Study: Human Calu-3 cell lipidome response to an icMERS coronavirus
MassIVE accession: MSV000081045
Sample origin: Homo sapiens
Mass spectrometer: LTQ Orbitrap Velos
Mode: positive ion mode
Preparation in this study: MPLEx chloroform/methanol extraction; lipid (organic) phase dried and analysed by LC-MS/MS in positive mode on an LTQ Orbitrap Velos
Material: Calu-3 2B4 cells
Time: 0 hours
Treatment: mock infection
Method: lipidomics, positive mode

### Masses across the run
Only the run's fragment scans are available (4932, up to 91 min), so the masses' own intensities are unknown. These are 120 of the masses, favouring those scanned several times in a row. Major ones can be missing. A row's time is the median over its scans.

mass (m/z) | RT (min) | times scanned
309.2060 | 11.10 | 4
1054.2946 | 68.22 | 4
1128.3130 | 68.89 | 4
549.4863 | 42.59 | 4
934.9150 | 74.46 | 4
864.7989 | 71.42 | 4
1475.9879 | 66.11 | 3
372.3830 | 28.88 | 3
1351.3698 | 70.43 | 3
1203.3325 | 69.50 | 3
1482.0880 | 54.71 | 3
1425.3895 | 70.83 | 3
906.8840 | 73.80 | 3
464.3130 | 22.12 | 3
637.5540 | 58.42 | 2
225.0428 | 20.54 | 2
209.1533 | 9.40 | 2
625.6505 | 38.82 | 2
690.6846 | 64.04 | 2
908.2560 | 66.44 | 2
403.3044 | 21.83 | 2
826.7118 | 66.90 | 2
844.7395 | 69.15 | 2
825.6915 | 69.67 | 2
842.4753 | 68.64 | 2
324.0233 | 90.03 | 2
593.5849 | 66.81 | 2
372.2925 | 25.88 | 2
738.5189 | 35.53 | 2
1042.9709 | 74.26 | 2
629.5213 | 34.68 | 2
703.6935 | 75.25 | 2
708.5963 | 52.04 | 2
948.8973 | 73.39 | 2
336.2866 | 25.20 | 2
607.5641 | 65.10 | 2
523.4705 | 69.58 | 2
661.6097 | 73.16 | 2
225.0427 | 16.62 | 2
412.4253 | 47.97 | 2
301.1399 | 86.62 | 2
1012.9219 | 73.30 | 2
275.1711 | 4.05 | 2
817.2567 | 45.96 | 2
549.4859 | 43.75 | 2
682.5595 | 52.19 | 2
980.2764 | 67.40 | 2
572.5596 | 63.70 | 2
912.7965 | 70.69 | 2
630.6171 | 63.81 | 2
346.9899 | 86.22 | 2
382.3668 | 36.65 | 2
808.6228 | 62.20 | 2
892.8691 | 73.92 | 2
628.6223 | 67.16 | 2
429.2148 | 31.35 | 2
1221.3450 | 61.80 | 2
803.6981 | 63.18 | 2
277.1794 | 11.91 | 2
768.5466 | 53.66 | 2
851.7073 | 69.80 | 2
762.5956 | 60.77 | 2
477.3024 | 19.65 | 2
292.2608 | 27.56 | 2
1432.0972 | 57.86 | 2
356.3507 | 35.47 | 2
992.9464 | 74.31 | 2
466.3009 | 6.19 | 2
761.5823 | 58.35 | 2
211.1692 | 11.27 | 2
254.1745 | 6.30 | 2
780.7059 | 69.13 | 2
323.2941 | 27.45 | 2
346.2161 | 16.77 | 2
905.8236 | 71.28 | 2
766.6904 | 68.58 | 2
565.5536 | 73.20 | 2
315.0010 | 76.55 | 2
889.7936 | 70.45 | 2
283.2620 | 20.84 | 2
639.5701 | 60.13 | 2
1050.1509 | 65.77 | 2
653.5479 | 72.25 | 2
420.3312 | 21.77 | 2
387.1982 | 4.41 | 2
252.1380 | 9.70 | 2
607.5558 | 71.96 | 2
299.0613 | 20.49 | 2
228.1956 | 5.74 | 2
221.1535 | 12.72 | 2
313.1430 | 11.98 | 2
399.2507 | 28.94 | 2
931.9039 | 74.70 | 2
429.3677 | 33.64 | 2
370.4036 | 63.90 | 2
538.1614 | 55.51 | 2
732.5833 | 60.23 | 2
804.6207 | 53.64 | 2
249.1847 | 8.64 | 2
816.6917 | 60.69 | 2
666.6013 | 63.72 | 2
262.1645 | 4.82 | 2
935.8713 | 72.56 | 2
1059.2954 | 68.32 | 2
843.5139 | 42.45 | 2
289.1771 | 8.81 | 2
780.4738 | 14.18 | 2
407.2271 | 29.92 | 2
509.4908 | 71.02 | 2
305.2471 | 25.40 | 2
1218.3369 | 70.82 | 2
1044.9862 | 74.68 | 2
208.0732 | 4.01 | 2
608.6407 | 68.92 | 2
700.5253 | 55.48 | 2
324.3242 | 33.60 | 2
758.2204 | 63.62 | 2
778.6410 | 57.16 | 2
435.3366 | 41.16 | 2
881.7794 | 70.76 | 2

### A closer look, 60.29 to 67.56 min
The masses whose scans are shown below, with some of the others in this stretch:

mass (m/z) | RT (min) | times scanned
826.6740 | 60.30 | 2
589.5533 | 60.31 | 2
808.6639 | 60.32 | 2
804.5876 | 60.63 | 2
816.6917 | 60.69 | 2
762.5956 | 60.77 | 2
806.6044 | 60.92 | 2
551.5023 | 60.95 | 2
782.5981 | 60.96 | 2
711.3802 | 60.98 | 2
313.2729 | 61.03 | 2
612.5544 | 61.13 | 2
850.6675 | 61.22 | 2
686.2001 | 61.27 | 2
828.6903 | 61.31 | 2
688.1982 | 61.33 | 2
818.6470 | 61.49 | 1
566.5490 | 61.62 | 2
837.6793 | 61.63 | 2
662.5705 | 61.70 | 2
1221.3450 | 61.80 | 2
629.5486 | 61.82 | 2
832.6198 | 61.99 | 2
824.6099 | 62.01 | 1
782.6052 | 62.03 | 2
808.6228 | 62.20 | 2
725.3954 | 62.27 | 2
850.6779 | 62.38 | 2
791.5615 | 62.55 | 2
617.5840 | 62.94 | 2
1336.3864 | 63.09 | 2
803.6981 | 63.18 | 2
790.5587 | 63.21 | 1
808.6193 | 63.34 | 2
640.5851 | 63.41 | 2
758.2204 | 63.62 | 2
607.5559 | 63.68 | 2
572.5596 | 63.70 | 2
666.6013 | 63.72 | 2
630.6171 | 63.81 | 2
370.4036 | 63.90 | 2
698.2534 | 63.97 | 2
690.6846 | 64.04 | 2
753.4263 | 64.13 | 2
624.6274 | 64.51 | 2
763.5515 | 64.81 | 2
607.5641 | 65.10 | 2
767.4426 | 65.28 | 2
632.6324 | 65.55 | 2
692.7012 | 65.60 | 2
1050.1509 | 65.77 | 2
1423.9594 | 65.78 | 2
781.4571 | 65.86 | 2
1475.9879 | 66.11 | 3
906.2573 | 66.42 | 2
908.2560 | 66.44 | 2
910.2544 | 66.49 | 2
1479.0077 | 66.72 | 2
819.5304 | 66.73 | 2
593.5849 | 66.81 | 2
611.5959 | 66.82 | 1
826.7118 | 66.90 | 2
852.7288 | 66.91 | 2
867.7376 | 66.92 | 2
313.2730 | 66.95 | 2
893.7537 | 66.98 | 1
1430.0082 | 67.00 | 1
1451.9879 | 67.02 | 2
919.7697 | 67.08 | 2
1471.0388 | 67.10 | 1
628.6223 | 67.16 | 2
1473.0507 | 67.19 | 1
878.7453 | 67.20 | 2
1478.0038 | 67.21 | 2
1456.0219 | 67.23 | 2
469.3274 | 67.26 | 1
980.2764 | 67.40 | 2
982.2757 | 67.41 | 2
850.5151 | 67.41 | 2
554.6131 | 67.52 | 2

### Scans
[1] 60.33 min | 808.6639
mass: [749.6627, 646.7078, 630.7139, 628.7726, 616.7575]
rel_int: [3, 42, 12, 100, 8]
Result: Composition C48H90NO8+; not identified further. This scan alone may not settle the call. Some main peaks are unassigned, so the spectrum may be mixed.

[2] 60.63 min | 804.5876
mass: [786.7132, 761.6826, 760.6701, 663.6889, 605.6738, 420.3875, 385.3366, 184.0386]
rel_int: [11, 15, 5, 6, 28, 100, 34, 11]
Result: Composition C47H83NO7P+; not identified further. Class: Glycerophospholipids. This scan alone may not settle the call.
Peaks:
- 184.0386 C11H6NO2+

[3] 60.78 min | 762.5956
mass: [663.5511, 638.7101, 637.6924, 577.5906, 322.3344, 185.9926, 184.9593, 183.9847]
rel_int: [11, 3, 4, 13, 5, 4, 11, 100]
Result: Composition C42H85NO8P+; not identified further. This scan alone may not settle the call. Some main peaks are unassigned, so the spectrum may be mixed.

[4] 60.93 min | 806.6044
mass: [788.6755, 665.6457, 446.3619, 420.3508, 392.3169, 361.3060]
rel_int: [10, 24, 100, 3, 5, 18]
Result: A weak lead: PE 42:4, C47H86NO8P, [M+H-H2O]+.
Peaks:
- 392.3169 C24H42NO3+
- 446.3619 C28H48NO3+

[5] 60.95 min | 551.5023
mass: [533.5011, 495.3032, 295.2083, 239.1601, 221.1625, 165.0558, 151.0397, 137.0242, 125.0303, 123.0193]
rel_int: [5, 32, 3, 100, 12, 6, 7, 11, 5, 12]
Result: Best ion formula, uncertain: C35H67O4+. This scan alone may not settle the call. Some main peaks are unassigned, so the spectrum may be mixed.

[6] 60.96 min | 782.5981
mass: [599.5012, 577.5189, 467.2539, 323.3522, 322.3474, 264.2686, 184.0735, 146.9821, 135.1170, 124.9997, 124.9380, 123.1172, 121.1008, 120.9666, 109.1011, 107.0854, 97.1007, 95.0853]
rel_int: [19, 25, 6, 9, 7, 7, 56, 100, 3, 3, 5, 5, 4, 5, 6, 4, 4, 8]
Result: Fragments with one fitting formula: 109.1011 C8H13+, 95.0853 C7H11+.

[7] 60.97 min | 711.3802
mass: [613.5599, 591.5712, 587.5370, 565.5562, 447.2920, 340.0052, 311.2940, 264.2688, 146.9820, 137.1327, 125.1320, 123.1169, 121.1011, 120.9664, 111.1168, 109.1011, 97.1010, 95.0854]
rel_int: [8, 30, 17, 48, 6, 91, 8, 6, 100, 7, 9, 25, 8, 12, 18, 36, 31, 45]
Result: Fragments with one fitting formula: 137.1327 C10H17+, 125.1320 C9H17+, 123.1169 C9H15+, 121.1011 C9H13+, 111.1168 C8H15+, 109.1011 C8H13+, 97.1010 C7H13+, 95.0854 C7H11+.

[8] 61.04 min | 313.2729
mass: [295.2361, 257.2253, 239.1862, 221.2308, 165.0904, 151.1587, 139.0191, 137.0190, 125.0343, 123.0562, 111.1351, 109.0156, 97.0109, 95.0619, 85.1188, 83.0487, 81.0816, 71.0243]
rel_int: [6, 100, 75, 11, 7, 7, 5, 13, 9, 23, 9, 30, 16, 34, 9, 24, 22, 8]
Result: Best ion formula, uncertain: C19H37O3+. Some main peaks are unassigned, so the spectrum may be mixed.

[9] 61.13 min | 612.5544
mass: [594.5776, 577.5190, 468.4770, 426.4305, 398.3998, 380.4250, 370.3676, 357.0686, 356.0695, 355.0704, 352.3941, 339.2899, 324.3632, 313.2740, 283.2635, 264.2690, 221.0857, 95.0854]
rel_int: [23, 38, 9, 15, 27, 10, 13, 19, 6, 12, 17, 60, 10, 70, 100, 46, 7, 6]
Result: Composition C37H74NO5+; not identified further. Class: Glycerolipids.
Peaks:
- 95.0854 C7H11+
- 264.2690 C18H34N+
- 283.2635 C18H35O2+
- 313.2740 C19H37O3+
- 324.3632 C22H46N+
- 339.2899 C21H39O3+
- 352.3941 C24H50N+
- 370.3676 C23H48NO2+
- 380.4250 C26H54N+
- 398.3998 C25H52NO2+
- 426.4305 C27H56NO2+
- 468.4770 C30H62NO2+
- 577.5190 C37H69O4+ (loss of H2O + NH3)

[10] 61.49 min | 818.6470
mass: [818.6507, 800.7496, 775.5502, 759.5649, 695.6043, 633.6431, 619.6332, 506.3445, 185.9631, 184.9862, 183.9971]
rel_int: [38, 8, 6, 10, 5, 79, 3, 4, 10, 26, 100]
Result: Best ion formula, uncertain: C47H89NNaO8+. This ion alone may not settle the call.
Peaks:
- 506.3445 C27H49NNaO6+
- 818.6507 C47H89NNaO8+ precursor

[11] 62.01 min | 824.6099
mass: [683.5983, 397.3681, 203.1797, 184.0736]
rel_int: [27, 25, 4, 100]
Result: Formula only (level 4): ion C47H87NO8P+; adduct uncertain.
Peaks:
- 184.0736 C5H15NO4P+
- 397.3681 C25H49O3+
- 683.5983 C45H79O4+

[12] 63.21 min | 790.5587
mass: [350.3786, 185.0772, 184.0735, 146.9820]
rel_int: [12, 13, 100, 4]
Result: C42H81NO10P+; most likely C42H80NO10P as [M+H]+. No structure assigned. Class: Glycerophospholipids.
Peaks:
- 184.0735 C5H15NO4P+
- 350.3786 C24H48N+

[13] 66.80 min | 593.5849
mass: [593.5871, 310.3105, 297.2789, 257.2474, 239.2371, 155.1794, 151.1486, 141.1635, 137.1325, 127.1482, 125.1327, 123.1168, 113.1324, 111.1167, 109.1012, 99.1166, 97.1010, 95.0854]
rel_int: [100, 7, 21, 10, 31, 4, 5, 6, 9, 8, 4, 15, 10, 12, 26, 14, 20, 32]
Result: Best ion formula, uncertain: C39H77O3+. This scan alone may not settle the call.
Peaks:
- 95.0854 C7H11+
- 97.1010 C7H13+
- 99.1166 C7H15+
- 109.1012 C8H13+
- 111.1167 C8H15+
- 113.1324 C8H17+
- 123.1168 C9H15+
- 125.1327 C9H17+
- 127.1482 C9H19+
- 137.1325 C10H17+
- 141.1635 C10H21+
- 151.1486 C11H19+
- 155.1794 C11H23+
- 239.2371 C16H31O+
- 257.2474 C16H33O2+
- 297.2789 C19H37O2+
- 593.5871 C39H77O3+ precursor

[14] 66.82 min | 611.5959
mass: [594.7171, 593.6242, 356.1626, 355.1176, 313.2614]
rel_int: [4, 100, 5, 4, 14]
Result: Composition C39H79O4+; not identified further. This scan alone may not settle the call. Some main peaks are unassigned, so the spectrum may be mixed.

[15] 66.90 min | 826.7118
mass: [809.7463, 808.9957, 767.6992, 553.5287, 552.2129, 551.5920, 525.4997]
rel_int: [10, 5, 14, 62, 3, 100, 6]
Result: Composition C49H96NO8+; not identified further. This scan alone may not settle the call.

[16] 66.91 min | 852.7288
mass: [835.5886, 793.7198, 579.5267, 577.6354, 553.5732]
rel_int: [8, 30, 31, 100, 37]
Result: Best ion formula, uncertain: C51H98NO8+. This scan alone may not settle the call.

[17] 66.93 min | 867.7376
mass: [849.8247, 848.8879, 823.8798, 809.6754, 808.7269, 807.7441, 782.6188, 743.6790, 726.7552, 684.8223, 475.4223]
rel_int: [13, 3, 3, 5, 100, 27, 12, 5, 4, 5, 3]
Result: Composition C51H99N2O8+; not identified further. This ion alone may not settle the call.

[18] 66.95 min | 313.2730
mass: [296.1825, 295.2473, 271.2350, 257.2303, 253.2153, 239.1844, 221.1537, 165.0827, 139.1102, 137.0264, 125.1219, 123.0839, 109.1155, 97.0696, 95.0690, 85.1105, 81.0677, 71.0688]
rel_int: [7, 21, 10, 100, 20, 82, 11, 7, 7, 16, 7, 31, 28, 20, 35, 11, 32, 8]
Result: Best ion formula, uncertain: C19H37O3+. Some main peaks are unassigned, so the spectrum may be mixed.

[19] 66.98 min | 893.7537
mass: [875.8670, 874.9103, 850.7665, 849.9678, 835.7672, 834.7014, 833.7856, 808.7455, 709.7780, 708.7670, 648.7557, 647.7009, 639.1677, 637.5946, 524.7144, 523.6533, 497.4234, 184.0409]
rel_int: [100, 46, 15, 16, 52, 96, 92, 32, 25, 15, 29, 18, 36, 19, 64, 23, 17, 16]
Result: Best ion formula, uncertain: C53H101N2O8+. This ion alone may not settle the call.

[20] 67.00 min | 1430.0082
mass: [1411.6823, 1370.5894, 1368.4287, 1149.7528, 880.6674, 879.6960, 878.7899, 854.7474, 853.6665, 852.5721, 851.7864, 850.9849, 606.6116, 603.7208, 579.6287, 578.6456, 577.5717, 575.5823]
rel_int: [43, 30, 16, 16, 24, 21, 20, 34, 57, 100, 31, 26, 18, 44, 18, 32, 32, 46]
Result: Best ion formula, uncertain: C79H147O17P2+. This ion alone may not settle the call. Some main peaks are unassigned, so the spectrum may be mixed.

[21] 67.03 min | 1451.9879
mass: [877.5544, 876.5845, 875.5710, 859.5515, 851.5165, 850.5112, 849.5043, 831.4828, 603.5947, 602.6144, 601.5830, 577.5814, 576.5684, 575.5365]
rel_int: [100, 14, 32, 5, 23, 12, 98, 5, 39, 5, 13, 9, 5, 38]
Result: Best ion formula, uncertain: C79H146NaO17P2+. This scan alone may not settle the call. Some main peaks are unassigned, so the spectrum may be mixed.

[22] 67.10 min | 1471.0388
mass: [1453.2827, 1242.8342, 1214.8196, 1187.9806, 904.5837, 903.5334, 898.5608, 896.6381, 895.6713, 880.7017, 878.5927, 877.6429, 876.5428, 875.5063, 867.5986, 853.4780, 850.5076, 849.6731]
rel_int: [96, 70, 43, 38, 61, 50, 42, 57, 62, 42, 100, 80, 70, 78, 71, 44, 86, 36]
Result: Best ion formula, uncertain: C81H150NO17P2+. This scan alone may not settle the call. Some main peaks are unassigned, so the spectrum may be mixed.

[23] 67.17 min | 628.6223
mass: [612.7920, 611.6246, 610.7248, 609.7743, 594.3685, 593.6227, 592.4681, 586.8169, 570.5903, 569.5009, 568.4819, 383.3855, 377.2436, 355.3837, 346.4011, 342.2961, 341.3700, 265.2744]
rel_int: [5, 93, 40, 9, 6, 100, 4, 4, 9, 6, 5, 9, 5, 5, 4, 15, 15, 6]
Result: Best ion formula, uncertain: C39H82NO4+. This scan alone may not settle the call.

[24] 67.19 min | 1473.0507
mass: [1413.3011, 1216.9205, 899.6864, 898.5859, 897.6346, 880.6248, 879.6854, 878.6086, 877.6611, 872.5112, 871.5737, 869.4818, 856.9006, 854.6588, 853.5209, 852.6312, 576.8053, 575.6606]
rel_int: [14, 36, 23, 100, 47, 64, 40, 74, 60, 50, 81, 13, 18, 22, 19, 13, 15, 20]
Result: Best ion formula, uncertain: C81H152NO17P2+. Some main peaks are unassigned, so the spectrum may be mixed.

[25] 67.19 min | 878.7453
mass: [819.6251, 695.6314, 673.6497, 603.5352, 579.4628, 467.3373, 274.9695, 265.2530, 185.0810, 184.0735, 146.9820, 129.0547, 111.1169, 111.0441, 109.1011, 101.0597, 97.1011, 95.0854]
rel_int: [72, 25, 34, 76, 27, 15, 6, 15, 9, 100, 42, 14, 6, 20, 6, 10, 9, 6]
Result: Fragments with one fitting formula: 111.1169 C8H15+, 109.1011 C8H13+, 97.1011 C7H13+, 95.0854 C7H11+.

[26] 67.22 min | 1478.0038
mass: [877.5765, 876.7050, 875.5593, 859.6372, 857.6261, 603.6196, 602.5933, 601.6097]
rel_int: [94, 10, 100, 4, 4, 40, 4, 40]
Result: Best ion formula, uncertain: C81H148NaO17P2+. This scan alone may not settle the call. Some main peaks are unassigned, so the spectrum may be mixed.

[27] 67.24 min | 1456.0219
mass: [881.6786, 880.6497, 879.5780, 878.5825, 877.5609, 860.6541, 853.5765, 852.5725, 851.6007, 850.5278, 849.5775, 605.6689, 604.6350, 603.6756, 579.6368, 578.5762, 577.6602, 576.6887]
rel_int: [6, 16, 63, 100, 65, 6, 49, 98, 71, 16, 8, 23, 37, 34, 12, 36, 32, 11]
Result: Best ion formula, uncertain: C81H149O17P2+. This ion alone may not settle the call. Some main peaks are unassigned, so the spectrum may be mixed.

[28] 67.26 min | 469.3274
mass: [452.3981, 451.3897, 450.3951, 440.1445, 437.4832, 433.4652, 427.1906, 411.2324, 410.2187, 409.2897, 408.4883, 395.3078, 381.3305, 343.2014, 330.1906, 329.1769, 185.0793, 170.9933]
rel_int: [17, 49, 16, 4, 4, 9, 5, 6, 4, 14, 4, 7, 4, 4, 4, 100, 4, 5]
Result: Best ion formula, uncertain: C28H46NaO4+. This scan alone may not settle the call.

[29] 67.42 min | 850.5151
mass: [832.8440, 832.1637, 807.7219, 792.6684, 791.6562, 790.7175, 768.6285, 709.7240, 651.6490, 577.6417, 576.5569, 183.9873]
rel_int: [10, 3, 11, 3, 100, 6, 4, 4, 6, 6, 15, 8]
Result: Best ion formula, uncertain: C46H77NO11P+. This scan alone may not settle the call. Some main peaks are unassigned, so the spectrum may be mixed.

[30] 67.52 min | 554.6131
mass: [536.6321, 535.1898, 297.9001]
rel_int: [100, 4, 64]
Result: Likely inorganic or metal-containing ion.

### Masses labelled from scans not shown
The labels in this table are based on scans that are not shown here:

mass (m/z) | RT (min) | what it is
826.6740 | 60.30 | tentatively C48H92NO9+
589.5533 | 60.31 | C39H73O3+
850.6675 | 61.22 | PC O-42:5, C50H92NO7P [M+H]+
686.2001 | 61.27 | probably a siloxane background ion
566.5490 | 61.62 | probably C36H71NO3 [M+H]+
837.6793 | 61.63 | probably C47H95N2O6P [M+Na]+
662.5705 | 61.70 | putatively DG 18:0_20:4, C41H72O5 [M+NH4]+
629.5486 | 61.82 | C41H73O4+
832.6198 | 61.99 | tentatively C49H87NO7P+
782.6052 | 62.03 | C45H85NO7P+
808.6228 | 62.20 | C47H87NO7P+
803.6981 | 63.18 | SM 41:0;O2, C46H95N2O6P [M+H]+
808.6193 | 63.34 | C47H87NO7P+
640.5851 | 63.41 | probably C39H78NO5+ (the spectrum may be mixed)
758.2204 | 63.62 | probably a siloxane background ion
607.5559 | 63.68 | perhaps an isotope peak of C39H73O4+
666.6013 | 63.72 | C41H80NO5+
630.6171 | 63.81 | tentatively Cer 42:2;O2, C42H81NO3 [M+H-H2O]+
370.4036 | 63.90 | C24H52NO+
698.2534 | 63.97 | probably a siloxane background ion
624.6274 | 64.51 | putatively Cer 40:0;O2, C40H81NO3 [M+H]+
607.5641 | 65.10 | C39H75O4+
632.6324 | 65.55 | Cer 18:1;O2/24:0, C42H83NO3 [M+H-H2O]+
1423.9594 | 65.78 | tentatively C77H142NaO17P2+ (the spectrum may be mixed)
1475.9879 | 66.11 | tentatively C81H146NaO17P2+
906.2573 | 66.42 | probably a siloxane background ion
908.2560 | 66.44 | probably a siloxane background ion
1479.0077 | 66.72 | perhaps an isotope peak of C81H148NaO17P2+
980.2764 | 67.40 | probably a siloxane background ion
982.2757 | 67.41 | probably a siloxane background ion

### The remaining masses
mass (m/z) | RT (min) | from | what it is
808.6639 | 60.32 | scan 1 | probably C48H90NO8+ (the spectrum may be mixed)
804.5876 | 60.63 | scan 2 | probably C47H83NO7P+
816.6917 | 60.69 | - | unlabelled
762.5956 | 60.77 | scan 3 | probably C42H85NO8P+ (the spectrum may be mixed)
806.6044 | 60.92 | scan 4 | tentatively PE 42:4, C47H86NO8P [M+H-H2O]+
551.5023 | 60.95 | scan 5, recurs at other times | tentatively C35H67O4+ (the spectrum may be mixed) (perhaps background, or a peak's tail)
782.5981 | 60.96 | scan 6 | unlabelled
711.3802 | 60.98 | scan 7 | unlabelled
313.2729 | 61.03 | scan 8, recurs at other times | tentatively C19H37O3+ (the spectrum may be mixed) (perhaps background, or a peak's tail)
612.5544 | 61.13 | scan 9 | C37H74NO5+
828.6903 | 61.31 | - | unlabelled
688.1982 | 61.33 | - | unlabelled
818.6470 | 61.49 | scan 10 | tentatively C47H89NNaO8+
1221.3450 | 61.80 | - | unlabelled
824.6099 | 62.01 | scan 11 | C47H87NO8P+
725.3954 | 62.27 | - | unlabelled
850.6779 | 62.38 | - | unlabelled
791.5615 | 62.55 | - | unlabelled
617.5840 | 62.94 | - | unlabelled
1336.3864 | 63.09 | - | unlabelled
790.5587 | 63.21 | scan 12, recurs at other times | probably C42H80NO10P [M+H]+ (perhaps background, or a peak's tail)
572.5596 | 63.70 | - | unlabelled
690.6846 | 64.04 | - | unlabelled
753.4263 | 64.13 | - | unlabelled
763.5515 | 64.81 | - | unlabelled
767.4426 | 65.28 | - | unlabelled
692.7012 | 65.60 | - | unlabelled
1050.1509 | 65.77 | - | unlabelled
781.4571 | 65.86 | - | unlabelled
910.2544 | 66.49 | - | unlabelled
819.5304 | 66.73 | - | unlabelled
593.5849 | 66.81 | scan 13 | tentatively C39H77O3+
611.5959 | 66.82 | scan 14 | probably C39H79O4+ (the spectrum may be mixed)
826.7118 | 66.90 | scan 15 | probably C49H96NO8+
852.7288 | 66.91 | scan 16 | tentatively C51H98NO8+
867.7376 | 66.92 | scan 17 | probably C51H99N2O8+
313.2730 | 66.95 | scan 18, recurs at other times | tentatively C19H37O3+ (the spectrum may be mixed) (perhaps background, or a peak's tail)
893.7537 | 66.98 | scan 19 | tentatively C53H101N2O8+
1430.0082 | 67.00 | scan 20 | tentatively C79H147O17P2+ (the spectrum may be mixed)
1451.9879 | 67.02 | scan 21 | tentatively C79H146NaO17P2+ (the spectrum may be mixed)
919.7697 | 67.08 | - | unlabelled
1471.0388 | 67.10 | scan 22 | tentatively C81H150NO17P2+ (the spectrum may be mixed)
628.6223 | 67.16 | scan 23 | tentatively C39H82NO4+
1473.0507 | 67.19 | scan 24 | tentatively C81H152NO17P2+ (the spectrum may be mixed)
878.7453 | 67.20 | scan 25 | unlabelled
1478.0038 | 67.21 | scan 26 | tentatively C81H148NaO17P2+ (the spectrum may be mixed)
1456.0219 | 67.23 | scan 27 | tentatively C81H149O17P2+ (the spectrum may be mixed)
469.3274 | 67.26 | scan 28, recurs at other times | tentatively C28H46NaO4+ (perhaps background, or a peak's tail)
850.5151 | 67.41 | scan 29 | tentatively C46H77NO11P+ (the spectrum may be mixed)
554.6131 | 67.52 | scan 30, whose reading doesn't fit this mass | unlabelled